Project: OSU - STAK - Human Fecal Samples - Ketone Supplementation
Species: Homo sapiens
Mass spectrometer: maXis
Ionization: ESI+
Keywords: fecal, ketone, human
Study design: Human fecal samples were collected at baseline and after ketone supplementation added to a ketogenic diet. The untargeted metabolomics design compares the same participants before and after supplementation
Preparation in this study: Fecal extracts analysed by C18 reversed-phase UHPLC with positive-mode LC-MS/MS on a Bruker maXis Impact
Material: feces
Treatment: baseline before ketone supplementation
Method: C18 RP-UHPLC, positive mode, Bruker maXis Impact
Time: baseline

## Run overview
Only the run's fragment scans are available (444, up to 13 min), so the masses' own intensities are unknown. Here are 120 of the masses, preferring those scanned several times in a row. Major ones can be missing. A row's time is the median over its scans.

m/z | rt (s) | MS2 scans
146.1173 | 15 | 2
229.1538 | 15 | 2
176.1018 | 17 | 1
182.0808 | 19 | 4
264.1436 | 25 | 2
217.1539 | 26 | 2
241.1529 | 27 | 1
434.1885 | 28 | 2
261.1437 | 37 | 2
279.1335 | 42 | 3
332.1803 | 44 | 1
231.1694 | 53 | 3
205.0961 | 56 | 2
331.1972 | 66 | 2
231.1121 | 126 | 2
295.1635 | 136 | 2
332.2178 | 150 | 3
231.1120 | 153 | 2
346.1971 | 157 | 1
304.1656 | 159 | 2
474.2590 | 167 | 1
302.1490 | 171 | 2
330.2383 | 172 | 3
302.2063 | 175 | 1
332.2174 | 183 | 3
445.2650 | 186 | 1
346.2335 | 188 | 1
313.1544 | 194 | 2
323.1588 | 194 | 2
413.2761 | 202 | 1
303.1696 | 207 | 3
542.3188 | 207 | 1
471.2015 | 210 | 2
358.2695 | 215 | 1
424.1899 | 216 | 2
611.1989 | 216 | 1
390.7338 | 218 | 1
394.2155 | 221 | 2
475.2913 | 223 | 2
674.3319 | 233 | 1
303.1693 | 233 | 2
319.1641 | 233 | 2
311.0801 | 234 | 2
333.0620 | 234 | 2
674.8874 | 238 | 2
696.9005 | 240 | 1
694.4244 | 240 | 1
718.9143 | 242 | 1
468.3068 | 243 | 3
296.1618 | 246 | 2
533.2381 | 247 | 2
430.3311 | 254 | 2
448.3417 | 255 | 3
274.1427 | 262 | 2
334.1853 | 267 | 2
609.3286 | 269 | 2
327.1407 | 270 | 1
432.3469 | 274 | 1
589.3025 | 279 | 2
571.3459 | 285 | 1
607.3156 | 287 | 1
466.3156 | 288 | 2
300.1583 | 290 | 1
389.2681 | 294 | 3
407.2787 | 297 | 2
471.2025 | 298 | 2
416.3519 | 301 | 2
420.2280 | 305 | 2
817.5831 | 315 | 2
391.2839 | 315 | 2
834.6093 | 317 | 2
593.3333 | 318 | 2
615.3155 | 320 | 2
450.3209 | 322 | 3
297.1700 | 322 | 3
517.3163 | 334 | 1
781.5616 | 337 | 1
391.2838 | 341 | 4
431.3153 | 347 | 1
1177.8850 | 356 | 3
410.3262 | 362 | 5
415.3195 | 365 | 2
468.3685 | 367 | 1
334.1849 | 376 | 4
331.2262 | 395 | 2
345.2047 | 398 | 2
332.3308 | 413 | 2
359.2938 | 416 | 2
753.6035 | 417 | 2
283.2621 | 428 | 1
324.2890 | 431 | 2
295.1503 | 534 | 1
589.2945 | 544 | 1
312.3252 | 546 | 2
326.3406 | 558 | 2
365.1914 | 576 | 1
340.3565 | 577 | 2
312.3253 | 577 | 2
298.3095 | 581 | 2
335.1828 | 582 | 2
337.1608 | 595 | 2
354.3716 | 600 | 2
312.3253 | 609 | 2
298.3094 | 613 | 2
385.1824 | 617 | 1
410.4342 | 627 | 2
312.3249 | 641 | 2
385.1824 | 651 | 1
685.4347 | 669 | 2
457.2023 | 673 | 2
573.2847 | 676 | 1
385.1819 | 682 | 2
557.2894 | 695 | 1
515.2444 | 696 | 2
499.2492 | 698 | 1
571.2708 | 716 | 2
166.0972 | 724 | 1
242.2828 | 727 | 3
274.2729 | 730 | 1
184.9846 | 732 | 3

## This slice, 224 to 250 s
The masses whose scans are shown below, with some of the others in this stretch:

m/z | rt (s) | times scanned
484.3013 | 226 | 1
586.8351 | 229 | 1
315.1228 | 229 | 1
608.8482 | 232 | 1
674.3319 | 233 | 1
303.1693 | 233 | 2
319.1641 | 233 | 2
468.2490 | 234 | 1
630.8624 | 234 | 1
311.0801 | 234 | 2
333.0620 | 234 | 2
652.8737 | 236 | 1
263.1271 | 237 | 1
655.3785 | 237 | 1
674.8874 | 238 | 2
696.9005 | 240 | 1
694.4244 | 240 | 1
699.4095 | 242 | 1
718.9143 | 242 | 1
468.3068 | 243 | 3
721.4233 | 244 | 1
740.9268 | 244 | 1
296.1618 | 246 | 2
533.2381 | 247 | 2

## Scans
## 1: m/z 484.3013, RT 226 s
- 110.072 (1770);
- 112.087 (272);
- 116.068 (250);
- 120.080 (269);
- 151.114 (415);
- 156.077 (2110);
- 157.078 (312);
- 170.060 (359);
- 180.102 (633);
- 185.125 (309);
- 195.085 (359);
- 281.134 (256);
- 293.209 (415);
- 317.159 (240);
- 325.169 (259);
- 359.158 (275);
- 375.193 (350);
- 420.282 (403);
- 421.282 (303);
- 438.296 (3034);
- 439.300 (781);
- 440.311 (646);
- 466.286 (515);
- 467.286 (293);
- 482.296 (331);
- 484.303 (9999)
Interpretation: Precursor loses CO2 to 440.311, CH2O2 to 438.296. Fragments with one fitting formula: 120.080 C8H10N+.

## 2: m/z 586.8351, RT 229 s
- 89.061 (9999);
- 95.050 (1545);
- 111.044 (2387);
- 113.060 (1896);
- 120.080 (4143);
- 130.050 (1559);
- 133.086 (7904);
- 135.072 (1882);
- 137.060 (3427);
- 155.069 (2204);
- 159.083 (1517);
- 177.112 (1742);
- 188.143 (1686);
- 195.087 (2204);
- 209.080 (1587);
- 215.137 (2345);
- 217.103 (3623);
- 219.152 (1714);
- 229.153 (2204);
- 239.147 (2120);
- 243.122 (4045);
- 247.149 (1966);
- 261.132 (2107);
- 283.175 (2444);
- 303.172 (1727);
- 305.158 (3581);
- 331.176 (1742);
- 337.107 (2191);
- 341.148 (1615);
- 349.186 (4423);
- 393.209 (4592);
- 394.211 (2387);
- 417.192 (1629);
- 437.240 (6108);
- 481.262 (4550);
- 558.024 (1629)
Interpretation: Fragments with one fitting formula: 133.086 C6H13O3+, 130.050 C5H8NO3+, 120.080 C8H10N+, 113.060 C6H9O2+, 95.050 C6H7O+. Commonly read as 133.086 (polyethylene glycol unit), 120.080 (phenylalanine immonium), though other structures fit.

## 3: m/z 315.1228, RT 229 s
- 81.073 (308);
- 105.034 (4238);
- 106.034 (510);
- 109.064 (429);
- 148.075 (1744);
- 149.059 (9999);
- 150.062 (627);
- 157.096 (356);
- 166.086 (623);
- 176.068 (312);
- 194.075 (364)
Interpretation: [M+H]+ of C18H18O5, probably Diethylene glycol dibenzoate, O=C(OCCOCCOC(=O)c1ccccc1)c1ccccc1.
Ranked candidates for C18H18O5 [M+H]+: 0.82 Diethylene glycol dibenzoate, O=C(OCCOCCOC(=O)c1ccccc1)c1ccccc1 | 0.18 something else
Fragment ions: m/z 149.059 C9H9O2+ | m/z 109.064 C7H9O+ | m/z 105.034 C7H5O+ benzoyl

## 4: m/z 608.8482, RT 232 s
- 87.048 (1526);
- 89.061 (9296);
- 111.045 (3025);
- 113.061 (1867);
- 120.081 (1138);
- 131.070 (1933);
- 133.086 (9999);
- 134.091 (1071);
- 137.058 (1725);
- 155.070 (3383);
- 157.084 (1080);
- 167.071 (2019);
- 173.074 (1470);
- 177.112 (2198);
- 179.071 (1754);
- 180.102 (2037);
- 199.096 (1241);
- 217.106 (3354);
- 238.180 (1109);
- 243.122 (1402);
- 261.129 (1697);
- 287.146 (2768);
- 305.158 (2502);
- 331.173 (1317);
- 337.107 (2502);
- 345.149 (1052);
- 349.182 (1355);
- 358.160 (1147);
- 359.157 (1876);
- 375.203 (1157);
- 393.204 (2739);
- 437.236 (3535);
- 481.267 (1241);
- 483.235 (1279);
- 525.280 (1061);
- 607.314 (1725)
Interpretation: Fragments with one fitting formula: 133.086 C6H13O3+, 131.070 C6H11O3+, 120.081 C8H10N+. Commonly read as 133.086 (polyethylene glycol unit), though other structures fit.

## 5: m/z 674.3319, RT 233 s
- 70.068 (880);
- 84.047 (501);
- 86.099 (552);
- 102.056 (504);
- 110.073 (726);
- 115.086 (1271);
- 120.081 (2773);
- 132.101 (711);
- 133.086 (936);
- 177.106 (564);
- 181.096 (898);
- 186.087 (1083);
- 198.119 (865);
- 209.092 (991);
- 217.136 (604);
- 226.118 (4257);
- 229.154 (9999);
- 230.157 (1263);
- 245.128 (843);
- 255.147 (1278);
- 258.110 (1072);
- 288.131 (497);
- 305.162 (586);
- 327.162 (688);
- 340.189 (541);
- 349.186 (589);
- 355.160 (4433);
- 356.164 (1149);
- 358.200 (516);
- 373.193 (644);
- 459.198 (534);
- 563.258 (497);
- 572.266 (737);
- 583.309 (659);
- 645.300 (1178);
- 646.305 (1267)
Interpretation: Fragments with one fitting formula: 133.086 C6H13O3+, 120.081 C8H10N+, 115.086 C5H11N2O+. Commonly read as 120.081 (phenylalanine immonium), though other structures fit.

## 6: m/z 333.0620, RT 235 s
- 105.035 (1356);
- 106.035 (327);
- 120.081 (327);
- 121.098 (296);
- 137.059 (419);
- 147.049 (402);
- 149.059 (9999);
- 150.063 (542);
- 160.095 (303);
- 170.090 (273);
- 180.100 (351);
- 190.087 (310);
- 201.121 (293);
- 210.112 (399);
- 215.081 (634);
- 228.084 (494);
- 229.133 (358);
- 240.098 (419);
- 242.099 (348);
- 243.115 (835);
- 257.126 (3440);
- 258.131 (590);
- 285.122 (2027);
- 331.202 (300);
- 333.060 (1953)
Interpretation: [M+Na]+ of C12H14N4O4S, probably Sulfadimethoxine, COc1cc(NS(=O)(=O)c2ccc(N)cc2)nc(OC)n1. Class: Benzene and substituted derivatives. Another ion of the same compound would help confirm this.
Fragment ions: m/z 333.060 C12H14N4NaO4S+ precursor | m/z 240.098 C10H14N3O4+ loss of C2NNaS | m/z 149.059 C9H9O2+ | m/z 137.059 C8H9O2+

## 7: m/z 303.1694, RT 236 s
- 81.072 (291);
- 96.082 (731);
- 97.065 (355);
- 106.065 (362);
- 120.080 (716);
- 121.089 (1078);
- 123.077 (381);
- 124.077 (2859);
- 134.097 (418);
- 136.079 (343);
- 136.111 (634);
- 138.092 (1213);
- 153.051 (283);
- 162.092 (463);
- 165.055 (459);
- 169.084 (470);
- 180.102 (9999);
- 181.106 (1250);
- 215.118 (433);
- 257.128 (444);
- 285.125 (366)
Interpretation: Ion formula probably C17H23N2O3+.
Fragment ions: m/z 257.128 C15H17N2O2+ loss of C2H6O | m/z 215.118 C13H15N2O+ loss of C4H8O2 | m/z 180.102 C10H14NO2+ | m/z 165.055 C9H9O3+ | m/z 162.092 C10H12NO+ | m/z 138.092 C8H12NO+ | m/z 136.111 C9H14N+ | m/z 134.097 C9H12N+ | m/z 121.089 C8H11N+• | m/z 120.080 C8H10N+ | m/z 96.082 C6H10N+

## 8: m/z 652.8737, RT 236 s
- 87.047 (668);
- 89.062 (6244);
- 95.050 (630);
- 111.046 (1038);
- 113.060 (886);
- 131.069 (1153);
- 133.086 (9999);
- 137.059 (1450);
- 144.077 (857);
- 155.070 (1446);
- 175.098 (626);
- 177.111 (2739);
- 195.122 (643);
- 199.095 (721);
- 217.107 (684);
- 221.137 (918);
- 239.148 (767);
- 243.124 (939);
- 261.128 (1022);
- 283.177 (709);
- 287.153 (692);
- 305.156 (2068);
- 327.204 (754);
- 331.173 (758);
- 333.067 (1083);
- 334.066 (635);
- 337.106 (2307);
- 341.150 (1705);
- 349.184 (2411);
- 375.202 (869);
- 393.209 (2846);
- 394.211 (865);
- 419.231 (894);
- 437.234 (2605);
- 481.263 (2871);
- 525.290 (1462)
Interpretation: Fragments with one fitting formula: 155.070 C8H11O3+, 133.086 C6H13O3+, 113.060 C6H9O2+, 95.050 C6H7O+. Commonly read as 133.086 (polyethylene glycol unit), though other structures fit.

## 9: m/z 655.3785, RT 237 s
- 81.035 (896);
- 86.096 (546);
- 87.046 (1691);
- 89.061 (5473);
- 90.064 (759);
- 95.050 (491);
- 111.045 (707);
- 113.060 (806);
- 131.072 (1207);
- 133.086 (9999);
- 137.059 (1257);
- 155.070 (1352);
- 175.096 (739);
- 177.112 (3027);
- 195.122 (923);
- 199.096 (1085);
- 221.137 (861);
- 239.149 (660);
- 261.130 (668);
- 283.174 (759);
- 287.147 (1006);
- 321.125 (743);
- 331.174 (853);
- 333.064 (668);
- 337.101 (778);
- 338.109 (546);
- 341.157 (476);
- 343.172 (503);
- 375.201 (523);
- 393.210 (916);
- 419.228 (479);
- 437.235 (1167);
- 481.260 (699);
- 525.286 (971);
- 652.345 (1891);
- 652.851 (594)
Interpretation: Fragments with one fitting formula: 133.086 C6H13O3+, 113.060 C6H9O2+, 86.096 C5H12N+. Commonly read as 133.086 (polyethylene glycol unit), though other structures fit.

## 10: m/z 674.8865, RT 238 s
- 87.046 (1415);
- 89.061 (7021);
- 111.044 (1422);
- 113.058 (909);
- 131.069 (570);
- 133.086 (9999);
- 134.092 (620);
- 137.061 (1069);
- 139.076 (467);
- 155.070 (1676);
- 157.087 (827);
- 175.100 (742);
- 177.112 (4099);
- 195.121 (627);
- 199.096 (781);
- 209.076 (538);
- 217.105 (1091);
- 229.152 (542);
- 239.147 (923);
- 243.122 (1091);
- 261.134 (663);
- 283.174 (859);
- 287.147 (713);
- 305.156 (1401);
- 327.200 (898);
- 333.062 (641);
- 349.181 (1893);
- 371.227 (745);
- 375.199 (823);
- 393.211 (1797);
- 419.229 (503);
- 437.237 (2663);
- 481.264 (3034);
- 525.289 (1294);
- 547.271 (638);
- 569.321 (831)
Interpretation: Fragments with one fitting formula: 133.086 C6H13O3+, 111.044 C6H7O2+. Commonly read as 133.086 (polyethylene glycol unit), though other structures fit.

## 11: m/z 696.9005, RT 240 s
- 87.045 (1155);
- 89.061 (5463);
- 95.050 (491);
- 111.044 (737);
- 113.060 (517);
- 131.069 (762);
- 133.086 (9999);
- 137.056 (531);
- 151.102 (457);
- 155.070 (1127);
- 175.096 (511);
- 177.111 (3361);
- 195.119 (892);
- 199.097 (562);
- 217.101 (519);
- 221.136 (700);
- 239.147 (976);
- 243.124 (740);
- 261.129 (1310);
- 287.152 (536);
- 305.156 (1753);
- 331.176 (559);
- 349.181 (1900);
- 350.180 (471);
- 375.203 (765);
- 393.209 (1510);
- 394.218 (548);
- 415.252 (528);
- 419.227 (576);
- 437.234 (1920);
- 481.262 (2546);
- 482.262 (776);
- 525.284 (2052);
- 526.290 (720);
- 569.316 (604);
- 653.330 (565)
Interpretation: Fragments with one fitting formula: 133.086 C6H13O3+, 113.060 C6H9O2+, 111.044 C6H7O2+, 87.045 C4H7O2+. Commonly read as 133.086 (polyethylene glycol unit), though other structures fit.

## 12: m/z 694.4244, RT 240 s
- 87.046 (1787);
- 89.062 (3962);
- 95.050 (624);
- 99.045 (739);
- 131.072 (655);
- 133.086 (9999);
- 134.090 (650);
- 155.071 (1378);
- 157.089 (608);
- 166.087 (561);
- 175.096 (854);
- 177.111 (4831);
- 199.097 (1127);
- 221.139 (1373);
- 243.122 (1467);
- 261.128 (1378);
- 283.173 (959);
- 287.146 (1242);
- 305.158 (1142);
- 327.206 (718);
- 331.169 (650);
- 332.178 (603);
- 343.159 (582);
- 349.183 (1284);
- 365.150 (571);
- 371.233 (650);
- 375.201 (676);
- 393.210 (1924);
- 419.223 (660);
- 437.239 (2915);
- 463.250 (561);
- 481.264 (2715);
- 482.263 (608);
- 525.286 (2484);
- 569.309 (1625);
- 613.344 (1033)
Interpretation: Fragments with one fitting formula: 166.087 C9H12NO2+, 133.086 C6H13O3+. Commonly read as 133.086 (polyethylene glycol unit), though other structures fit.

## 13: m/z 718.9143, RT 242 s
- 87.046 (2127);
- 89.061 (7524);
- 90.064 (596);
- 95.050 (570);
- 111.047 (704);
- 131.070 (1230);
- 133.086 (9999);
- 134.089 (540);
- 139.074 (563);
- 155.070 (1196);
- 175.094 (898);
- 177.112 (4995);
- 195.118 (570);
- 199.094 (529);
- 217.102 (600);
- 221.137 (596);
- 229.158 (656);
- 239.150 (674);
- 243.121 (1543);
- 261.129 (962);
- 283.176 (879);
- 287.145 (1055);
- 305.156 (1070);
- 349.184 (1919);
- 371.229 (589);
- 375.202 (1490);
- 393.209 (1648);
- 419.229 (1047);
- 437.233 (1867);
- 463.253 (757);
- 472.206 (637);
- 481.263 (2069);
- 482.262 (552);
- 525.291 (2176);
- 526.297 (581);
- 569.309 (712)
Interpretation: Fragments with one fitting formula: 155.070 C8H11O3+, 133.086 C6H13O3+, 131.070 C6H11O3+. Commonly read as 133.086 (polyethylene glycol unit), though other structures fit.

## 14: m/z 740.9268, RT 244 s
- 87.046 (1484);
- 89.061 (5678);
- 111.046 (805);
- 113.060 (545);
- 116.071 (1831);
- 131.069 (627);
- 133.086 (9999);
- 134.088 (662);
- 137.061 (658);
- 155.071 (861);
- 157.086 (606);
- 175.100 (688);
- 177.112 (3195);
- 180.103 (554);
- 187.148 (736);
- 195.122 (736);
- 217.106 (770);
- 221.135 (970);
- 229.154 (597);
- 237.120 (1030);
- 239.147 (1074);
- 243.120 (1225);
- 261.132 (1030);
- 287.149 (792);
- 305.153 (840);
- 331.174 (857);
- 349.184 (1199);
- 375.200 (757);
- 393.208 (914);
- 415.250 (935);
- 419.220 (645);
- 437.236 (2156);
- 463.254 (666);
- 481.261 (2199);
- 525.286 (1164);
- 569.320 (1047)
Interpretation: Fragments with one fitting formula: 155.071 C8H11O3+, 116.071 C5H10NO2+, 113.060 C6H9O2+.

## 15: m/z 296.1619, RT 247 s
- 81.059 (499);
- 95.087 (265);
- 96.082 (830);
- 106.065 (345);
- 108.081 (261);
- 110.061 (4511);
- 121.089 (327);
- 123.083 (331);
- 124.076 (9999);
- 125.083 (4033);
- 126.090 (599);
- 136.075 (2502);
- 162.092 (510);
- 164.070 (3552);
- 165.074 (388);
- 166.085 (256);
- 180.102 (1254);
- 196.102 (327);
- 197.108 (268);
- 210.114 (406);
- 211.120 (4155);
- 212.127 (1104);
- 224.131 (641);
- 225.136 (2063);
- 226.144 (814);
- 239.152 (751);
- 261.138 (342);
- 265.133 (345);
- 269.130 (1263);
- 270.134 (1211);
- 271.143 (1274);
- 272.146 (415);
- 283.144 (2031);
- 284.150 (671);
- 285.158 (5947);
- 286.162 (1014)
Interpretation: Fragments with one fitting formula: 124.076 C7H10NO+, 110.061 C6H8NO+, 96.082 C6H10N+.

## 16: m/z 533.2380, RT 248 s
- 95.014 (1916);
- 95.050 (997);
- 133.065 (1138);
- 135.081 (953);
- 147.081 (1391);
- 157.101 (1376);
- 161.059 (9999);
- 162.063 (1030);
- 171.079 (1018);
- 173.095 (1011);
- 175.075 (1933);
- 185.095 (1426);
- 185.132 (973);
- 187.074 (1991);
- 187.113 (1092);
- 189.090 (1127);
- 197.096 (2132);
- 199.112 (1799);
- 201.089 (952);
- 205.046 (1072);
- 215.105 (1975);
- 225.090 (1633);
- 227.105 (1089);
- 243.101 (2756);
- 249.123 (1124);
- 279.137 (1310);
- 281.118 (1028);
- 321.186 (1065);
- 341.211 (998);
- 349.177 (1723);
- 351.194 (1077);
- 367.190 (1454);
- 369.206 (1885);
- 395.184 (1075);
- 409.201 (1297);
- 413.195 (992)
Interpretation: Tentatively Nomilinic acid, CC(=O)OC(CC(=O)O)C1(C)C(C(C)(C)O)CC(=O)C2(C)C1CCC1(C)C(c3ccoc3)OC(=O)C3OC312 or a related isomer (C28H36O10, [M+H]+).
Ranked candidates for C28H36O10 [M+H]+: 0.39 Nomilinic acid, CC(=O)OC(CC(=O)O)C1(C)C(C(C)(C)O)CC(=O)C2(C)C1CCC1(C)C(c3ccoc3)OC(=O)C3OC312 | 0.06 CC(=O)OC(C)(C)C1C(=O)CC2(C)C(CCC3(C)C(c4ccoc4)OC(=O)C4OC432)C1(C)C(O)CC(=O)O | 0.05 CC(=O)OC1CC2C(C)(C)OC(=O)CC(O)C2(C)C2C(O)CC3(C)C(c4ccoc4)OC(=O)C4OC43C12C | 0.50 something else
Fragment ions: m/z 413.195 C24H29O6+ | m/z 409.201 C25H29O5+ | m/z 395.184 C24H27O5+ | m/z 369.206 C23H29O4+ | m/z 367.190 C23H27O4+ | m/z 351.194 C23H27O3+ | m/z 341.211 C22H29O3+ | m/z 321.186 C22H25O2+ | m/z 281.118 C18H17O3+ | m/z 279.137 C19H19O2+ | m/z 243.101 C15H15O3+ | m/z 225.090 C15H13O2+ | m/z 215.105 C14H15O2+ | m/z 199.112 C14H15O+ | m/z 197.096 C14H13O+ | m/z 189.090 C12H13O2+ | m/z 185.132 C14H17+ | m/z 185.095 C13H13O+ | m/z 175.075 C11H11O2+ | m/z 173.095 C12H13O+ | m/z 161.059 C10H9O2+ | m/z 157.101 C12H13+ | m/z 147.081 C10H11O+ | m/z 135.081 C9H11O+ | m/z 133.065 C9H9O+ | m/z 95.014 C5H3O2+

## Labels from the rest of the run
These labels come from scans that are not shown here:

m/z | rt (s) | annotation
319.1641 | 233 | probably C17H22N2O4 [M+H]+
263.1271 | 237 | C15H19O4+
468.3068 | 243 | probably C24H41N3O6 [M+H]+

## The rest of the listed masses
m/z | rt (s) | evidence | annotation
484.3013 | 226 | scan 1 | unknown
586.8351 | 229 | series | probably an ethoxylated polymer, one of a series with steps of C2H4O
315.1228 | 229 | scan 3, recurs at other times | likely Diethylene glycol dibenzoate, C18H18O5 [M+H]+, usually a lab contaminant (perhaps background, or a peak's tail)
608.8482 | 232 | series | probably an ethoxylated polymer, one of a series with steps of C2H4O
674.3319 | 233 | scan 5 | unknown
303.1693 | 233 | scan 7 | tentatively C17H23N2O3+
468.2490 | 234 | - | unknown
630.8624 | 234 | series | probably an ethoxylated polymer, one of a series with steps of C2H4O
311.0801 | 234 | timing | probably [M+H]+ of the molecule that gives 333.0620 (likely Sulfadimethoxine), often an added standard
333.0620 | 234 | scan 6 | likely Sulfadimethoxine, C12H14N4O4S [M+Na]+, often an added standard
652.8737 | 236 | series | probably an ethoxylated polymer, one of a series with steps of C2H4O
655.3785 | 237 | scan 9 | unknown
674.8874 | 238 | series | probably an ethoxylated polymer, one of a series with steps of C2H4O
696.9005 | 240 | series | probably an ethoxylated polymer, one of a series with steps of C2H4O
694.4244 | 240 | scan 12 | unknown
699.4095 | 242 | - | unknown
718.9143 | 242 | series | probably an ethoxylated polymer, one of a series with steps of C2H4O
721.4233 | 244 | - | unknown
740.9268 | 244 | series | probably an ethoxylated polymer, one of a series with steps of C2H4O
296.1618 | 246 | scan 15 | unknown
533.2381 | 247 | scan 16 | tentatively Nomilinic acid or an isomer, C28H36O10 [M+H]+

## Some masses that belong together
- At 234 s, 2 masses probably come from one molecule, likely Sulfadimethoxine (C12H14N4O4S), often an added standard: 333.0620 [M+Na]+ and 311.0801 [M+H]+.